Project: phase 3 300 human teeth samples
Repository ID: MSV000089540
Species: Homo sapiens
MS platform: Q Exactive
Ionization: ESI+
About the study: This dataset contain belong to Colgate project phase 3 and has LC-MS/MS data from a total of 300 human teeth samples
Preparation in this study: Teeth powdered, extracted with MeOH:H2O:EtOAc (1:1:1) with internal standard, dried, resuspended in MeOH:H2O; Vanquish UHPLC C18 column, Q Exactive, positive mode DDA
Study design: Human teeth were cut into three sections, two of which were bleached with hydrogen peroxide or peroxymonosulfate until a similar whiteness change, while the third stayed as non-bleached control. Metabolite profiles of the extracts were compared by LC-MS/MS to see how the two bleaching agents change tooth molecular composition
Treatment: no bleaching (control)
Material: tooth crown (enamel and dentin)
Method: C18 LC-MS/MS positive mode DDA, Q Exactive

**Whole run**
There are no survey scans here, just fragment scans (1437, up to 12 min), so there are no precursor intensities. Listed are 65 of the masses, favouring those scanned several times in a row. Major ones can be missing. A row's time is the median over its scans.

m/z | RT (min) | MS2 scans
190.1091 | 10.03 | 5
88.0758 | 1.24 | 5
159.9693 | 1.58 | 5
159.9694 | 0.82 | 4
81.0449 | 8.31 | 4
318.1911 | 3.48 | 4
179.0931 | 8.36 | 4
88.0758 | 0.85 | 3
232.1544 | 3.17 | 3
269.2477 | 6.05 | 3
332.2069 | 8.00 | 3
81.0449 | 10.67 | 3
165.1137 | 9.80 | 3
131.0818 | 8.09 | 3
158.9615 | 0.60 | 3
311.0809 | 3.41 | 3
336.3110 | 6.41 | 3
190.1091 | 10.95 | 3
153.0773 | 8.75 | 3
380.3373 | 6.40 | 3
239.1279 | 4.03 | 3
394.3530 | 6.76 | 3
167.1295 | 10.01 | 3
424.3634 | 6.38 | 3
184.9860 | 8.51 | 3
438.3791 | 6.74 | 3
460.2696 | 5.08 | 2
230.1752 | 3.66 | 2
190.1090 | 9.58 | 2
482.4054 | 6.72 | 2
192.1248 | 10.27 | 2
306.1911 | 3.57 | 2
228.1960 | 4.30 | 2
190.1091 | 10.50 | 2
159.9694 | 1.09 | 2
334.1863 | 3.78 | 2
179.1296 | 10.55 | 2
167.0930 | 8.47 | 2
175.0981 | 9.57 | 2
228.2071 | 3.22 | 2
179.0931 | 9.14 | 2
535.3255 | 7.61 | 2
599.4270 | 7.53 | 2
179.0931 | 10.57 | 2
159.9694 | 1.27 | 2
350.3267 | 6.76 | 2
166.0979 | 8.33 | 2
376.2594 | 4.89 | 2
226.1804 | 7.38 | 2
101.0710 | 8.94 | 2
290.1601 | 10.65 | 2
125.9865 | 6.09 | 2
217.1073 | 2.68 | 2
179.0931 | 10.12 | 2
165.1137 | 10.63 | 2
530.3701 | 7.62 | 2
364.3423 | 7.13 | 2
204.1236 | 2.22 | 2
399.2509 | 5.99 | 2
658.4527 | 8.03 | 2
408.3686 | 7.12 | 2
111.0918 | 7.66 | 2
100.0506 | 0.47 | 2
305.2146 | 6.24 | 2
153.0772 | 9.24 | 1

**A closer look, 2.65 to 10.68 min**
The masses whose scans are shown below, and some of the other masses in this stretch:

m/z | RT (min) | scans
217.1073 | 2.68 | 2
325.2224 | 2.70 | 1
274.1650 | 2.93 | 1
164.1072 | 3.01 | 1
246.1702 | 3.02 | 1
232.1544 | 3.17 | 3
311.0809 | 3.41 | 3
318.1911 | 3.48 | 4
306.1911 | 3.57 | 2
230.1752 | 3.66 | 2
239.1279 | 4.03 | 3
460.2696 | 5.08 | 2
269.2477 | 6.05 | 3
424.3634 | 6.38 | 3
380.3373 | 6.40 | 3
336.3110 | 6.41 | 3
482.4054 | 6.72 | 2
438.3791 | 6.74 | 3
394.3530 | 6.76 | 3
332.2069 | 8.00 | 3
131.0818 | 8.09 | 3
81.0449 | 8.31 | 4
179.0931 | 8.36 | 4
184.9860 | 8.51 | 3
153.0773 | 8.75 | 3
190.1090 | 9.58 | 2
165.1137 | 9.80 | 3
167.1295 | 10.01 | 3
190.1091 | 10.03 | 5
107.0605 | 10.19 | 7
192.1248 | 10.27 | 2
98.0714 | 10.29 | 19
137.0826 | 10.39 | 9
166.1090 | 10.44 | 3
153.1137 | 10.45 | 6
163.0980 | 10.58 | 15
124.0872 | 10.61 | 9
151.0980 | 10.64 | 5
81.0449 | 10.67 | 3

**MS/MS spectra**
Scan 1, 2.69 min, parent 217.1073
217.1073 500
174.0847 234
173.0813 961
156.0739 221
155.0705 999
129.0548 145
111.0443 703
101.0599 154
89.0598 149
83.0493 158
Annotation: Composition C10H17O5+; not identified further. Estimated probability 0.99.
Peaks:
- 83.0493 C5H7O+
- 89.0598 C4H9O2+
- 101.0599 C5H9O2+
- 111.0443 C6H7O2+
- 129.0548 C6H9O3+ (C4H8O2 lost)
- 155.0705 C8H11O3+ (C2H6O2 lost)
- 173.0813 C8H13O4+ (C2H4O lost)
- 217.1073 C10H17O5+ precursor

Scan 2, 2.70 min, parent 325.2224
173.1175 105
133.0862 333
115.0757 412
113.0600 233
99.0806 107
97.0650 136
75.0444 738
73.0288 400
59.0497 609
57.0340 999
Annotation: Likely formula C15H32O7 ([M+H]+, ion C15H33O7+). Estimated probability 0.94.
Ranked candidates for C15H32O7 [M+H]+:
- 0.12 CC(O)COCC(COCC(C)OCC(C)O)OCC(C)O
- 0.05 CC(O)COC(C)COCC(O)COC(C)COC(C)CO
- 0.83 other
Peaks:
- 57.0340 C3H5O+
- 59.0497 C3H7O+
- 73.0288 C3H5O2+
- 75.0444 C3H7O2+
- 97.0650 C6H9O+
- 99.0806 C6H11O+
- 113.0600 C6H9O2+
- 115.0757 C6H11O2+
- 133.0862 C6H13O3+
- 173.1175 C9H17O3+

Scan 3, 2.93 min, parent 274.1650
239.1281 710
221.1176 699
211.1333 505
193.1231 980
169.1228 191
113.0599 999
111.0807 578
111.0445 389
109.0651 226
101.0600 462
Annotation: Composition C13H24NO5+; not identified further. Estimated probability 1.00.
Peaks:
- 101.0600 C5H9O2+
- 109.0651 C7H9O+
- 111.0445 C6H7O2+
- 111.0807 C7H11O+
- 113.0599 C6H9O2+
- 169.1228 C10H17O2+
- 193.1231 C12H17O2+
- 211.1333 C12H19O3+ (CH5NO2 lost)
- 221.1176 C13H17O3+ (2 H2O + NH3 lost)
- 239.1281 C13H19O4+ (H2O + NH3 lost)

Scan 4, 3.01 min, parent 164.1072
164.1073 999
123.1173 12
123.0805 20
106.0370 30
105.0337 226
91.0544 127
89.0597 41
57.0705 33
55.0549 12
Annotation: Composition C10H14NO+; not identified further. Estimated probability 1.00.
Peaks:
- 55.0549 C4H7+
- 57.0705 C4H9+
- 91.0544 C7H7+ (C3H7NO lost)
- 105.0337 C7H5O+ (C3H9N lost)
- 123.0805 C8H11O+ (C2H3N lost)
- 164.1073 C10H14NO+ precursor

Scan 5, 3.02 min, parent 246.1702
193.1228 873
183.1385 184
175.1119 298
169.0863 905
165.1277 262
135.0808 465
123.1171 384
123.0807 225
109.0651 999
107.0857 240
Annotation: Composition C12H24NO4+; not identified further. Estimated probability 1.00.
Peaks:
- 107.0857 C8H11+
- 109.0651 C7H9O+
- 123.0807 C8H11O+
- 123.1171 C9H15+
- 135.0808 C9H11O+
- 165.1277 C11H17O+
- 169.0863 C9H13O3+
- 175.1119 C12H15O+
- 183.1385 C11H19O2+ (CH5NO2 lost)
- 193.1228 C12H17O2+ (2 H2O + NH3 lost)

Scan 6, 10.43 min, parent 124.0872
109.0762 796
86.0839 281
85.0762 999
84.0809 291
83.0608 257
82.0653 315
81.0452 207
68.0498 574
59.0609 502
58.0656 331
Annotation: Composition C6H10N3+; not identified further. Estimated probability 0.92.
Peaks:
- 58.0656 C3H8N+ (C3H2N2 lost)
- 59.0609 C2H7N2+ (C4H3N lost)
- 68.0498 C4H6N+ (C2H4N2 lost)
- 81.0452 C4H5N2+ (C2H5N lost)
- 82.0653 C5H8N+ (CH2N2 lost)
- 83.0608 C4H7N2+ (C2H3N lost)
- 84.0809 C5H10N+ (CN2 lost)
- 85.0762 C4H9N2+ (C2HN lost)

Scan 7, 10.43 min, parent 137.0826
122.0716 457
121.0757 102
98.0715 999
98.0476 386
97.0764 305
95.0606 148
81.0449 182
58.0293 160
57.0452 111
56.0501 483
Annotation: Composition C6H9N4+; not identified further. Estimated probability 0.99.
Peaks:
- 56.0501 C3H6N+ (C3H3N3 lost)
- 57.0452 C2H5N2+ (C4H4N2 lost)
- 81.0449 C4H5N2+ (C2H4N2 lost)
- 95.0606 C5H7N2+ (CH2N2 lost)
- 97.0764 C5H9N2+ (CN2 lost)
- 98.0715 C4H8N3+ (C2HN lost)

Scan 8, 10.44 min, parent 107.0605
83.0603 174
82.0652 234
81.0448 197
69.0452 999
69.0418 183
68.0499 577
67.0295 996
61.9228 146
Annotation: Best ion formula, uncertain: C6H7N2+. Estimated probability 0.89.
Peaks:
- 67.0295 C3H3N2+ (C3H4 lost)
- 68.0499 C4H6N+ (C2HN lost)
- 69.0452 C3H5N2+ (C3H2 lost)
- 81.0448 C4H5N2+ (C2H2 lost)

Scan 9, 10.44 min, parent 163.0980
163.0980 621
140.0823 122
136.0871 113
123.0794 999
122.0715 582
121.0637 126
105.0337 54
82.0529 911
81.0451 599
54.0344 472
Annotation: Composition C8H11N4+; not identified further. Estimated probability 1.00.
Peaks:
- 54.0344 C3H4N+
- 81.0451 C4H5N2+ (C4H6N2 lost)
- 121.0637 C6H7N3+•
- 122.0715 C6H8N3+ (C2H3N lost)
- 123.0794 C6H9N3+•
- 136.0871 C7H10N3+ (HCN lost)
- 163.0980 C8H11N4+ precursor

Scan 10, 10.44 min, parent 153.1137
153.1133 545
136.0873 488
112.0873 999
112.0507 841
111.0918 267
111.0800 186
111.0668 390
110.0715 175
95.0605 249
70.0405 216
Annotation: Composition C7H13N4+; not identified further. Estimated probability 0.99.
Peaks:
- 95.0605 C5H7N2+ (C2H6N2 lost)
- 110.0715 C5H8N3+ (C2H5N lost)
- 111.0668 C4H7N4+ (C3H6 lost)
- 111.0918 C6H11N2+ (CH2N2 lost)
- 112.0873 C5H10N3+ (C2H3N lost)
- 136.0873 C7H10N3+ (NH3 lost)
- 153.1133 C7H13N4+ precursor

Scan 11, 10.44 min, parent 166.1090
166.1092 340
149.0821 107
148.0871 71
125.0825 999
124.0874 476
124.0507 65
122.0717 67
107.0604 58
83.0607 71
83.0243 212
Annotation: Composition C7H12N5+; not identified further. Estimated probability 1.00.
Peaks:
- 83.0607 C4H7N2+ (C3H5N3 lost)
- 107.0604 C6H7N2+ (CH5N3 lost)
- 122.0717 C6H8N3+ (CH4N2 lost)
- 124.0874 C6H10N3+ (CH2N2 lost)
- 125.0825 C5H9N4+ (C2H3N lost)
- 149.0821 C7H9N4+ (NH3 lost)
- 166.1092 C7H12N5+ precursor

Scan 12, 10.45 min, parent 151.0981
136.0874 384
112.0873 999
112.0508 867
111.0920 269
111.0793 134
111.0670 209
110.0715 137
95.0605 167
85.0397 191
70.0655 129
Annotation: Composition C7H11N4+; not identified further. Estimated probability 0.98.
Peaks:
- 70.0655 C4H8N+ (C3H3N3 lost)
- 95.0605 C5H7N2+ (C2H4N2 lost)
- 110.0715 C5H8N3+ (C2H3N lost)
- 111.0670 C4H7N4+ (C3H4 lost)
- 111.0920 C6H11N2+ (CN2 lost)
- 112.0873 C5H10N3+ (C2HN lost)

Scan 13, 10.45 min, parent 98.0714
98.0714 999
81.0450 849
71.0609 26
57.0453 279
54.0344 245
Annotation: Composition C4H8N3+; not identified further. Estimated probability 1.00.
Peaks:
- 54.0344 C3H4N+ (CH4N2 lost)
- 57.0453 C2H5N2+ (C2H3N lost)
- 81.0450 C4H5N2+ (NH3 lost)
- 98.0714 C4H8N3+ precursor

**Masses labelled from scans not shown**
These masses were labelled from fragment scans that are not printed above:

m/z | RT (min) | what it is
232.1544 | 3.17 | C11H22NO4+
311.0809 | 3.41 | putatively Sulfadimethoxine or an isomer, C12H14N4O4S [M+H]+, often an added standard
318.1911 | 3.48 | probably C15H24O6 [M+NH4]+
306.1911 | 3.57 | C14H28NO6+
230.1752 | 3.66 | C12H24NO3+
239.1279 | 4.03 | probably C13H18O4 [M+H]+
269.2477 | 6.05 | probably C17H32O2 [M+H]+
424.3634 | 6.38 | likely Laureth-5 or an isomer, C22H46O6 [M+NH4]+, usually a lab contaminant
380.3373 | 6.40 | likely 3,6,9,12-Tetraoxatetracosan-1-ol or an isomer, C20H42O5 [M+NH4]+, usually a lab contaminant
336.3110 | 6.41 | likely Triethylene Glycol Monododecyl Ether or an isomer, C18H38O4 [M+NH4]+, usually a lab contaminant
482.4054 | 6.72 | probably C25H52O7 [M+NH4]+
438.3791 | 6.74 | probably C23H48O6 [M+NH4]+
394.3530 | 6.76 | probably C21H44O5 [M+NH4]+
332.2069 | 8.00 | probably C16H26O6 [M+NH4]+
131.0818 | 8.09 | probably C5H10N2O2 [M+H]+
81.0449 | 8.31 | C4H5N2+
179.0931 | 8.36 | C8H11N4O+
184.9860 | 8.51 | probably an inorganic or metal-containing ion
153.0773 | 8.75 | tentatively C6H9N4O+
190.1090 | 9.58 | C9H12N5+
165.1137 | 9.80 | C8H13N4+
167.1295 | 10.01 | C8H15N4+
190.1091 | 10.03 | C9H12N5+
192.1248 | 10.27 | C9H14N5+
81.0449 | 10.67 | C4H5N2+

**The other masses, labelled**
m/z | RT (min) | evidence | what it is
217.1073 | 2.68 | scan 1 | C10H17O5+
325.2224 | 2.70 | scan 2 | probably C15H32O7 [M+H]+
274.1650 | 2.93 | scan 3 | C13H24NO5+
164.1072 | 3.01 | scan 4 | C10H14NO+
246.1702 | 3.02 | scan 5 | C12H24NO4+
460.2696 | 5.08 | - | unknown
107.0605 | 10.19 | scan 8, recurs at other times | tentatively C6H7N2+ (perhaps background, or a peak's tail)
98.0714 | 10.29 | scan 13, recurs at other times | C4H8N3+ (perhaps background, or a peak's tail)
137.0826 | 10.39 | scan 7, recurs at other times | C6H9N4+ (perhaps background, or a peak's tail)
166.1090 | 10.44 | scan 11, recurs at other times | C7H12N5+ (perhaps background, or a peak's tail)
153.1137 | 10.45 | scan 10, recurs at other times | C7H13N4+ (perhaps background, or a peak's tail)
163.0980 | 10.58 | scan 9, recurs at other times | C8H11N4+ (perhaps background, or a peak's tail)
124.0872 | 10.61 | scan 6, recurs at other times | C6H10N3+ (perhaps background, or a peak's tail)
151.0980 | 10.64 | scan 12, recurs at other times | C7H11N4+ (perhaps background, or a peak's tail)